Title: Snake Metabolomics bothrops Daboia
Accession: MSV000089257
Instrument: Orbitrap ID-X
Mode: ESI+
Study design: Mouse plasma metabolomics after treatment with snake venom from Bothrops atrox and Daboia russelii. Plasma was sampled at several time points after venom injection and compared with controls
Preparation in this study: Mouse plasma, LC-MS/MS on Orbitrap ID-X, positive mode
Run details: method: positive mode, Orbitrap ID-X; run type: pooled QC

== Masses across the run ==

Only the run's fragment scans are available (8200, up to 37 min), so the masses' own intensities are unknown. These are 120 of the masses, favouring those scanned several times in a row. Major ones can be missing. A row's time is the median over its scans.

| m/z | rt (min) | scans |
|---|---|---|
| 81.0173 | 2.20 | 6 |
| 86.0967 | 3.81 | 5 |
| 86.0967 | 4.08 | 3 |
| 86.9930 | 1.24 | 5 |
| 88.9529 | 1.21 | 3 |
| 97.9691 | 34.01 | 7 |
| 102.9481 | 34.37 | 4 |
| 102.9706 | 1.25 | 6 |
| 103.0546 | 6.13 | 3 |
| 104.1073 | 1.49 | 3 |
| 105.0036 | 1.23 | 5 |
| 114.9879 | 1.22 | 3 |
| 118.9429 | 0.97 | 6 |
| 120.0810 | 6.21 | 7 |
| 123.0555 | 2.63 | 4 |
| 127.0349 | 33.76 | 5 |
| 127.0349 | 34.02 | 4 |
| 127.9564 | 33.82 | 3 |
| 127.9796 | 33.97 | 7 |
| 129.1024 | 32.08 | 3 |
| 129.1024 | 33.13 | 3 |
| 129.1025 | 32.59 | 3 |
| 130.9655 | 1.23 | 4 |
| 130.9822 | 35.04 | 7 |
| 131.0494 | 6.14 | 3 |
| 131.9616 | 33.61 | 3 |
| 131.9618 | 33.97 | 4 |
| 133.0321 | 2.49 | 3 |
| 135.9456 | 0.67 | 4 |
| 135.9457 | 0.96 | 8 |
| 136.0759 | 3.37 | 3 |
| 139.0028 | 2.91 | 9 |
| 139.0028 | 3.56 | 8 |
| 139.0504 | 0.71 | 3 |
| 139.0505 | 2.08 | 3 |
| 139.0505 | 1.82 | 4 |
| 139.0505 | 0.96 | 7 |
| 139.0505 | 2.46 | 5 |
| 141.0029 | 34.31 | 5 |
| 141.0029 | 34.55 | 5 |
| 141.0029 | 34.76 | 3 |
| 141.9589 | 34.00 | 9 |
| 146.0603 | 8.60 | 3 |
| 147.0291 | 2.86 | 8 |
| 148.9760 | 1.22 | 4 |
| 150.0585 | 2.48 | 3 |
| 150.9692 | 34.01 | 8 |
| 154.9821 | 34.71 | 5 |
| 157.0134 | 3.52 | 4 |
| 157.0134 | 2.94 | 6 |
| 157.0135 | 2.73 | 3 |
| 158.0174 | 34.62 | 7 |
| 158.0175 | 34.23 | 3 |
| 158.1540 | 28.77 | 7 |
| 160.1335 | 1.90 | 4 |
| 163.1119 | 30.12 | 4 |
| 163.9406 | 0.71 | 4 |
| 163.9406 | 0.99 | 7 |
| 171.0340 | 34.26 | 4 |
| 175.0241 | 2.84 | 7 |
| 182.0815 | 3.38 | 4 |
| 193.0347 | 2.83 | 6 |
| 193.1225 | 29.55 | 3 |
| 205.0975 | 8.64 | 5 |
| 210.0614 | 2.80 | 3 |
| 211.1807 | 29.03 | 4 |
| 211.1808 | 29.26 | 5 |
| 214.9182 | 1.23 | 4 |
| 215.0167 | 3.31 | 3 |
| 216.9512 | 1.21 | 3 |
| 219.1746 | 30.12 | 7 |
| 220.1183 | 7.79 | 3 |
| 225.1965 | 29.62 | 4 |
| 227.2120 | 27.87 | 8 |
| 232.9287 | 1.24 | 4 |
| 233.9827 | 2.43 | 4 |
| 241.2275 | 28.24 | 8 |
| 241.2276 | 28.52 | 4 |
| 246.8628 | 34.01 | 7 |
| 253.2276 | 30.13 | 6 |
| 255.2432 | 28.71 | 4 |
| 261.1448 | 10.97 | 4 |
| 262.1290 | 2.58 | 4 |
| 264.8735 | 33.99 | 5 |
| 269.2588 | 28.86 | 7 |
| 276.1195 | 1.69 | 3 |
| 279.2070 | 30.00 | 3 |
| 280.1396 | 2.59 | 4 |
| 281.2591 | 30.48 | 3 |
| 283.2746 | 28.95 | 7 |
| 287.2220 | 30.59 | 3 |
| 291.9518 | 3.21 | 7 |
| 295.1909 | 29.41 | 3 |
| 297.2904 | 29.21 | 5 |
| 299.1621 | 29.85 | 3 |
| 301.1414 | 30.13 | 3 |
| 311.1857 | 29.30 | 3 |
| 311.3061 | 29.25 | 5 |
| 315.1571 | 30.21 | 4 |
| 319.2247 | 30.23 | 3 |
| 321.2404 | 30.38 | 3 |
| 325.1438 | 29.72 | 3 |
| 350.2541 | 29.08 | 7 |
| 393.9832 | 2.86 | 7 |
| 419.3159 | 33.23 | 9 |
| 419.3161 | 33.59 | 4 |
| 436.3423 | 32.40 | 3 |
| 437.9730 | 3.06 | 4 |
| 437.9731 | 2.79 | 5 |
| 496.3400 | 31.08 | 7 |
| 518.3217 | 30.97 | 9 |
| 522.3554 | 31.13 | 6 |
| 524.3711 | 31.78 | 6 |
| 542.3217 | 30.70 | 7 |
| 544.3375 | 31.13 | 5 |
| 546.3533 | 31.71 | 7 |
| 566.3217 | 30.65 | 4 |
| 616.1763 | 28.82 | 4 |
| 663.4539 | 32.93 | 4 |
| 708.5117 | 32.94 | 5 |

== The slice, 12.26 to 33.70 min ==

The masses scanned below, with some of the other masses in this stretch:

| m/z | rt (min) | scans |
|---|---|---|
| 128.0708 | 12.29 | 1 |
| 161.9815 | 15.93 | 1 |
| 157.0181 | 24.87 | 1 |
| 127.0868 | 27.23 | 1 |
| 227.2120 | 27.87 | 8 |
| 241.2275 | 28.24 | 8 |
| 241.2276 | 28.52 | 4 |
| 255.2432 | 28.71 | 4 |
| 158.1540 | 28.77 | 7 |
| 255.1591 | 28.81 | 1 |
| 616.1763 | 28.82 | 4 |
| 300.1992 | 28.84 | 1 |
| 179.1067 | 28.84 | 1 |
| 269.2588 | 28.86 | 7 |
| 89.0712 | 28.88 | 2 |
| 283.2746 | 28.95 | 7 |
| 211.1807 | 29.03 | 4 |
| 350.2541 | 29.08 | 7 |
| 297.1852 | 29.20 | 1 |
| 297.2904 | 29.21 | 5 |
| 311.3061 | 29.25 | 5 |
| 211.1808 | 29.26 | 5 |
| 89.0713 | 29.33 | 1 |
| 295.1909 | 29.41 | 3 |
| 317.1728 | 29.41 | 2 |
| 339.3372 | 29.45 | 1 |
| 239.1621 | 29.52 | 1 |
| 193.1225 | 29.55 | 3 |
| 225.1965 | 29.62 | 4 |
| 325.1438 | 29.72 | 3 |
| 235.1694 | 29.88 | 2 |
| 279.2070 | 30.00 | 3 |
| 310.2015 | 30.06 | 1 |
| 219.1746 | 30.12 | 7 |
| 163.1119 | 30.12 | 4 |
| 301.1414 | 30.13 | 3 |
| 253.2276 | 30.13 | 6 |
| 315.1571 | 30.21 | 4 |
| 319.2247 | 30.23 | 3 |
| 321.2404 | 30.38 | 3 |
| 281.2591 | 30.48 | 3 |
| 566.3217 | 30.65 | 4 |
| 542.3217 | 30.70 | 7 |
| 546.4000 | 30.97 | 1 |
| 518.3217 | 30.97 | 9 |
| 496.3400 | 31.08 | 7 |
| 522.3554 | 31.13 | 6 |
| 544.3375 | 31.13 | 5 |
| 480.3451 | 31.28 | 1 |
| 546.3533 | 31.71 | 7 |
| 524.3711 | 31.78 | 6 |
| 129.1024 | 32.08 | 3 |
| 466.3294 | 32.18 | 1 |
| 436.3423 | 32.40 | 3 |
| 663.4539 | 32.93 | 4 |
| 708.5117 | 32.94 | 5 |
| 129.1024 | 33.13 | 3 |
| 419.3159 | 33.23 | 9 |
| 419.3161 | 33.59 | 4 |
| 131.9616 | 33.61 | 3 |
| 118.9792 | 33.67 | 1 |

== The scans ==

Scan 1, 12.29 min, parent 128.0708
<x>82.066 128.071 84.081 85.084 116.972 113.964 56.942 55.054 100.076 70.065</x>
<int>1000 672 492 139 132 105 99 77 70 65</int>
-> Ion formula probably C6H10NO2+. This spectrum alone may not be enough to confirm it. Estimated probability 0.84.
Fragment ions:
- 128.071 C6H10NO2+ precursor
- 100.076 C5H10NO+ (CO lost)
- 84.081 C5H10N+ (CO2 lost)
- 82.066 C5H8N+ (CH2O2 lost)
- 70.065 C4H8N+ (C2H2O2 lost)
- 55.054 C4H7+ (C2H3NO2 lost)
Ranked candidates for C6H9NO2 [M+H]+:
- 2,3,4,5-tetrahydropyridine-2-carboxylic acid, O=C(O)C1CCCC=N1, p=0.10
- something else, p=0.90

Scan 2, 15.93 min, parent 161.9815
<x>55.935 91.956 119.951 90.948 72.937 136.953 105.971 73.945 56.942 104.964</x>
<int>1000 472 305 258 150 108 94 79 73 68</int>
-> Reads as inorganic or metal-containing ion. Estimated probability 0.80.

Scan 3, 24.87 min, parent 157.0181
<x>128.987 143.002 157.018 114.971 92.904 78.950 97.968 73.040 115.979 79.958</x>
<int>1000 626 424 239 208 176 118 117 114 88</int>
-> Reads as inorganic or metal-containing ion. Estimated probability 0.80.

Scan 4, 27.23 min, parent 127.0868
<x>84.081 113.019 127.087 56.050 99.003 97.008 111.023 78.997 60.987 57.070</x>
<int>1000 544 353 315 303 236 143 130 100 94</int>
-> Likely formula C6H10N2O ([M+H]+, ion C6H11N2O+).

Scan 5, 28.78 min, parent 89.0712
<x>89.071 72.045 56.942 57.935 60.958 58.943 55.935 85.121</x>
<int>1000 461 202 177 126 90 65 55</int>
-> Likely formula C3H8N2O ([M+H]+, ion C3H9N2O+).

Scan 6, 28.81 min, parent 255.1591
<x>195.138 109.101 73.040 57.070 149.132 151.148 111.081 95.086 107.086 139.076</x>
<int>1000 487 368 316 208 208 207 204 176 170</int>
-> Likely formula C14H22O4 ([M+H]+, ion C14H23O4+). Estimated probability 0.87.
Fragment ions:
- 195.138 C12H19O2+ (C2H4O2 lost)
- 151.148 C11H19+
- 149.132 C11H17+
- 139.076 C8H11O2+
- 111.081 C7H11O+
- 109.101 C8H13+
- 107.086 C8H11+
- 95.086 C7H11+
- 57.070 C4H9+

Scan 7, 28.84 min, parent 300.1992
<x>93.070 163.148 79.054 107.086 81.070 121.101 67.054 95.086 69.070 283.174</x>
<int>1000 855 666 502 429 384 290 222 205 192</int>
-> Ion formula C16H30NO2S+; adduct and structure open. Estimated probability 0.93.
Fragment ions:
- 283.174 C16H27O2S+ (NH3 lost)
- 163.148 C12H19+
- 121.101 C9H13+
- 107.086 C8H11+
- 95.086 C7H11+
- 93.070 C7H9+
- 81.070 C6H9+
- 79.054 C6H7+
- 69.070 C5H9+
- 67.054 C5H7+

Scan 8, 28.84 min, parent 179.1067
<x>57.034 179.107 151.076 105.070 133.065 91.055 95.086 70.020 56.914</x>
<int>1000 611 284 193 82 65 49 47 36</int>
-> Likely formula C11H14O2 ([M+H]+, ion C11H15O2+). Estimated probability 0.88.
Fragment ions:
- 179.107 C11H15O2+ precursor
- 151.076 C9H11O2+ (C2H4 lost)
- 133.065 C9H9O+ (C2H6O lost)
- 105.070 C8H9+ (C3H6O2 lost)
- 95.086 C7H11+ (C4H4O2 lost)
- 91.055 C7H7+ (C4H8O2 lost)
- 57.034 C3H5O+

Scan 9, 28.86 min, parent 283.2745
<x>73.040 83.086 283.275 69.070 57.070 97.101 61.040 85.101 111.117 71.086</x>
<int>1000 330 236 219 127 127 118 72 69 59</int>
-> Likely formula C17H34N2O ([M+H]+, ion C17H35N2O+). Estimated probability 0.84.
Fragment ions:
- 283.275 C17H35N2O+ precursor
- 111.117 C8H15+
- 97.101 C7H13+
- 85.101 C6H13+
- 83.086 C6H11+
- 73.040 C2H5N2O+
- 71.086 C5H11+
- 69.070 C5H9+
- 57.070 C4H9+
Ranked candidates for C17H34N2O [M+H]+:
- [(Z)-hexadec-7-enyl]urea, CCCCCCCCC=CCCCCCCNC(N)=O, p=0.31
- something else, p=0.69

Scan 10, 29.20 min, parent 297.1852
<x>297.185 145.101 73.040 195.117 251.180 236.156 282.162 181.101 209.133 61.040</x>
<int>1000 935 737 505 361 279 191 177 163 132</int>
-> Ion formula C20H25O2+; adduct and structure open. Estimated probability 0.98.
Fragment ions:
- 297.185 C20H25O2+ precursor
- 282.162 C19H22O2+•
- 251.180 C19H23+ (CH2O2 lost)
- 236.156 C18H20+•
- 209.133 C16H17+ (C4H8O2 lost)
- 195.117 C15H15+
- 181.101 C14H13+
- 145.101 C11H13+
Ranked candidates for C20H28O4 [M+H-2H2O]+:
- CC(C)(O)c1ccc2c(c1)C(O)CC1C(C)(C(=O)O)CCCC21C, p=0.10
- something else, p=0.90

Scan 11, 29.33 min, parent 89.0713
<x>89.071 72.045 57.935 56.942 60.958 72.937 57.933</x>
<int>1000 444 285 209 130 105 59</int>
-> Likely formula C3H8N2O ([M+H]+, ion C3H9N2O+).

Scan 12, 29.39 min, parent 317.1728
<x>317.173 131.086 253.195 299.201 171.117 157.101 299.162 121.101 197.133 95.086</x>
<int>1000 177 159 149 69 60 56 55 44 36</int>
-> Ion formula C17H26NaO4+; adduct and structure open. This ion alone may not settle the call. Estimated probability 0.98.
Fragment ions:
- 317.173 C17H26NaO4+ precursor
- 299.162 C17H24NaO3+ (H2O lost)
- 197.133 C15H17+
- 171.117 C13H15+
- 157.101 C12H13+
- 131.086 C10H11+
- 121.101 C9H13+
- 95.086 C7H11+

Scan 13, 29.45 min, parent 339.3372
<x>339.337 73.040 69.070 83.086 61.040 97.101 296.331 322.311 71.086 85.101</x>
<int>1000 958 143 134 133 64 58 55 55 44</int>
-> Ion formula probably C21H43N2O+. Estimated probability 0.82.
Fragment ions:
- 339.337 C21H43N2O+ precursor
- 322.311 C21H40NO+ (NH3 lost)
- 296.331 C20H42N+ (HNCO lost)
- 97.101 C7H13+
- 85.101 C6H13+
- 83.086 C6H11+
- 73.040 C2H5N2O+
- 71.086 C5H11+
- 69.070 C5H9+
Ranked candidates for C21H42N2O [M+H]+:
- 5-octadecyl-4,5-dihydro-1,3-oxazol-2-amine, CCCCCCCCCCCCCCCCCCC1CN=C(N)O1, p=0.13
- something else, p=0.87

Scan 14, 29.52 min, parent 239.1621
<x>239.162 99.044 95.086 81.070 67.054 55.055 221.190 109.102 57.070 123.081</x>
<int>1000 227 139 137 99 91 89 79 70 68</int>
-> Likely formula C12H24O3 ([M+Na]+, ion C12H24NaO3+). Estimated probability 0.94.
Fragment ions:
- 239.162 C12H24NaO3+ precursor
- 123.081 C8H11O+
- 109.102 C8H13+
- 99.044 C5H7O2+
- 95.086 C7H11+
- 81.070 C6H9+
- 67.054 C5H7+
- 57.070 C4H9+
- 55.055 C4H7+
Ranked candidates for C12H24O3 [M+Na]+:
- 12-Hydroxy lauric acid, O=C(O)CCCCCCCCCCCO, p=0.05
- 3-hydroxylauric acid, CCCCCCCCCC(O)CC(=O)O, p=0.04
- 2-hydroxyoctyl butanoate, CCCCCCC(O)COC(=O)CCC, p=0.03
- something else, p=0.88

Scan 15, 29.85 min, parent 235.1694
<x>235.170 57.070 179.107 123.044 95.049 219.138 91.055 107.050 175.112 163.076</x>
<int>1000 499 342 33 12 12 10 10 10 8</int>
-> Ion formula C15H23O2+; adduct and structure open. Estimated probability 1.00.
Fragment ions:
- 235.170 C15H23O2+ precursor
- 179.107 C11H15O2+ (C4H8 lost)
- 123.044 C7H7O2+
- 57.070 C4H9+

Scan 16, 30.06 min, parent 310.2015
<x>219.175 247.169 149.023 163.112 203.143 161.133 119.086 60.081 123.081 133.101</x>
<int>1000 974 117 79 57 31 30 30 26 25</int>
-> Likely formula C17H24O4 ([M+NH4]+, ion C17H28NO4+). Estimated probability 0.74.
Fragment ions:
- 247.169 C16H23O2+ (CH5NO2 lost)
- 219.175 C15H23O+ (C2H5NO3 lost)
- 203.143 C14H19O+
- 163.112 C11H15O+
- 149.023 C8H5O3+
Ranked candidates for C17H24O4 [M+NH4]+:
- CC(C)(C)c1cc(COC=O)cc(C(C)(C)C)c1OC=O (in silico), p=0.17
- something else, p=0.83

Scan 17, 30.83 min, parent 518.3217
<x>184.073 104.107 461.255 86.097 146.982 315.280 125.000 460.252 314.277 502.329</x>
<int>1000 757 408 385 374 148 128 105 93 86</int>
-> Ion formula C24H50NNaO7P+; adduct and structure open. Estimated probability 0.99.
Fragment ions:
- 146.982 C2H5NaO4P+
- 104.107 C5H14NO+
- 86.097 C5H12N+

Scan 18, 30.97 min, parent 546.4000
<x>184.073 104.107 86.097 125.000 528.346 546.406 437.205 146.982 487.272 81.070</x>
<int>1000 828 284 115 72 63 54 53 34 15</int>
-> No annotation.

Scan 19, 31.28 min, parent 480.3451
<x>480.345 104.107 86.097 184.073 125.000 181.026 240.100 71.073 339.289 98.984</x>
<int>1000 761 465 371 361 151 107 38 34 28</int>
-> Likely formula C24H50NO6P ([M+H]+, ion C24H51NO6P+). Estimated probability 0.97. Class: Glycerophospholipids.
Fragment ions:
- 480.345 C24H51NO6P+ precursor
- 339.289 C21H39O3+
- 240.100 C8H19NO5P+
- 184.073 C5H15NO4P+
- 181.026 C5H10O5P+
- 125.000 C2H6O4P+
- 104.107 C5H14NO+
- 86.097 C5H12N+

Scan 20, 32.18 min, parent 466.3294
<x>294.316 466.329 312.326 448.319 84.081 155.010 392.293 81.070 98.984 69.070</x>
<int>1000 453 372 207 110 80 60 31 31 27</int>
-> Likely formula C23H48NO6P ([M+H]+, ion C23H49NO6P+). Estimated probability 0.96.
Fragment ions:
- 466.329 C23H49NO6P+ precursor
- 448.319 C23H47NO5P+ (H2O lost)
- 392.293 C20H43NO4P+ (C3H6O2 lost)
- 312.326 C20H42NO+
- 294.316 C20H40N+
- 155.010 C3H8O5P+
- 84.081 C5H10N+

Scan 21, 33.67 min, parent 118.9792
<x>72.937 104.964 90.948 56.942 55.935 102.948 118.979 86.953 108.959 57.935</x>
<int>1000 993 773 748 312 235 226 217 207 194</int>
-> Reads as inorganic or metal-containing ion. Estimated probability 0.80.

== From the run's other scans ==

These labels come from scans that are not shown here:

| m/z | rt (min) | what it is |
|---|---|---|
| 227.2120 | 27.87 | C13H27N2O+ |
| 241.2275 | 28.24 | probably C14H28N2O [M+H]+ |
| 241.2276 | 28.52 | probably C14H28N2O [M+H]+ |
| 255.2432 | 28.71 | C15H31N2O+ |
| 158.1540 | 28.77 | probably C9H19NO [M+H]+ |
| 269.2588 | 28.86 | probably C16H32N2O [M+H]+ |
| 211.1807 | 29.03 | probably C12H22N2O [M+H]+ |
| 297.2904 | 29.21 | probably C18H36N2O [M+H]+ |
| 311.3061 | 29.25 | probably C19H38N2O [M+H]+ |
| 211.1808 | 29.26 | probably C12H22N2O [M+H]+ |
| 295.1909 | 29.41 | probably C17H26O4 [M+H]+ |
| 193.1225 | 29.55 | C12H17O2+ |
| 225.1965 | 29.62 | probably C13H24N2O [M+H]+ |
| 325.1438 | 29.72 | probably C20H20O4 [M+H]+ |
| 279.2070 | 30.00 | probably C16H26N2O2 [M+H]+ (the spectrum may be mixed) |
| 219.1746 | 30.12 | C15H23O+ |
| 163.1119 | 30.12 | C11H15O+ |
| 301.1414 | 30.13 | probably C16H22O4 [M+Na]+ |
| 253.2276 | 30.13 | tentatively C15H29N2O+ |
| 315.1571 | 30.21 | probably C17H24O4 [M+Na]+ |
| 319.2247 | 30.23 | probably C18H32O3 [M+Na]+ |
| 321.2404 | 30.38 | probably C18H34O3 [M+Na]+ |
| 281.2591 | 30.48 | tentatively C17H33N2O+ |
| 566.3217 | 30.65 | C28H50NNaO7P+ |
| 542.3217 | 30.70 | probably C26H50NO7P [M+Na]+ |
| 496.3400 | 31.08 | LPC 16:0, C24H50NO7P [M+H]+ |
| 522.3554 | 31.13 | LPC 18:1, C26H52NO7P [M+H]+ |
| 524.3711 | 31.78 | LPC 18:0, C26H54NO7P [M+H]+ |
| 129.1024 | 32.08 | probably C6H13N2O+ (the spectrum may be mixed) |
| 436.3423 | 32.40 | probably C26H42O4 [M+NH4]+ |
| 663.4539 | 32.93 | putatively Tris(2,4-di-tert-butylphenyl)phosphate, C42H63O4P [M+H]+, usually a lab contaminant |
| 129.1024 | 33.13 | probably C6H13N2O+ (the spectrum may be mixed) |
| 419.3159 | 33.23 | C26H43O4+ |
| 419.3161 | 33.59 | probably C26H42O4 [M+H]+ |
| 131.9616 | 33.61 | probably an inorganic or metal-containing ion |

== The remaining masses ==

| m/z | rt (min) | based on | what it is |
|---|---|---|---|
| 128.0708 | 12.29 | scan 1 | tentatively C6H10NO2+ |
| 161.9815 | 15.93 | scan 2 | probably an inorganic or metal-containing ion |
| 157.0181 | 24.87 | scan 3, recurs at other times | probably an inorganic or metal-containing ion (perhaps background, or a peak's tail) |
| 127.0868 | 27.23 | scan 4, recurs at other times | probably C6H10N2O [M+H]+ (perhaps background, or a peak's tail) |
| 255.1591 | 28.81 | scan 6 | probably C14H22O4 [M+H]+ |
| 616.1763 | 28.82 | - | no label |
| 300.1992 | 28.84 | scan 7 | C16H30NO2S+ |
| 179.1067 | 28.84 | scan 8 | probably C11H14O2 [M+H]+ |
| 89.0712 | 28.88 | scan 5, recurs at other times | probably C3H8N2O [M+H]+ (perhaps background, or a peak's tail) |
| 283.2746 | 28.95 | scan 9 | probably C17H34N2O [M+H]+ |
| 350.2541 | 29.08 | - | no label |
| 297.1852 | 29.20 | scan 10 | C20H25O2+ |
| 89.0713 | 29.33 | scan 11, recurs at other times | probably C3H8N2O [M+H]+ (perhaps background, or a peak's tail) |
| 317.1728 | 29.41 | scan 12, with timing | probably [M+Na]+ of the molecule that gives 295.1909 (C17H26O4) |
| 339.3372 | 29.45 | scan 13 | tentatively C21H43N2O+ |
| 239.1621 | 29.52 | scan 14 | probably C12H24O3 [M+Na]+ |
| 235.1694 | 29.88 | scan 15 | C15H23O2+ |
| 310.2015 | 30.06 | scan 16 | probably C17H24O4 [M+NH4]+ |
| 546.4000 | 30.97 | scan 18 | no label |
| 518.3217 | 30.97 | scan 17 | C24H50NNaO7P+ |
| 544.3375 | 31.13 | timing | probably [M+Na]+ of the molecule that gives 522.3554 (LPC 18:1) |
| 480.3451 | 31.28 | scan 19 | probably C24H50NO6P [M+H]+ |
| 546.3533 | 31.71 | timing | probably [M+Na]+ of the molecule that gives 524.3711 (LPC 18:0) |
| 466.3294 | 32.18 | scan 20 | probably C23H48NO6P [M+H]+ |
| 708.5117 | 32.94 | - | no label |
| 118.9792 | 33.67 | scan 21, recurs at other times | probably an inorganic or metal-containing ion (perhaps background, or a peak's tail) |

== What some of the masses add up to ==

- At 29.41 min, 2 masses probably come from one molecule, C17H26O4: 295.1909 [M+H]+ and 317.1728 [M+Na]+.
- At 31.13 min, 2 masses probably come from one molecule, LPC 18:1 (C26H52NO7P): 522.3554 [M+H]+ and 544.3375 [M+Na]+.
- At 31.78 min, 2 masses probably come from one molecule, LPC 18:0 (C26H54NO7P): 524.3711 [M+H]+ and 546.3533 [M+Na]+.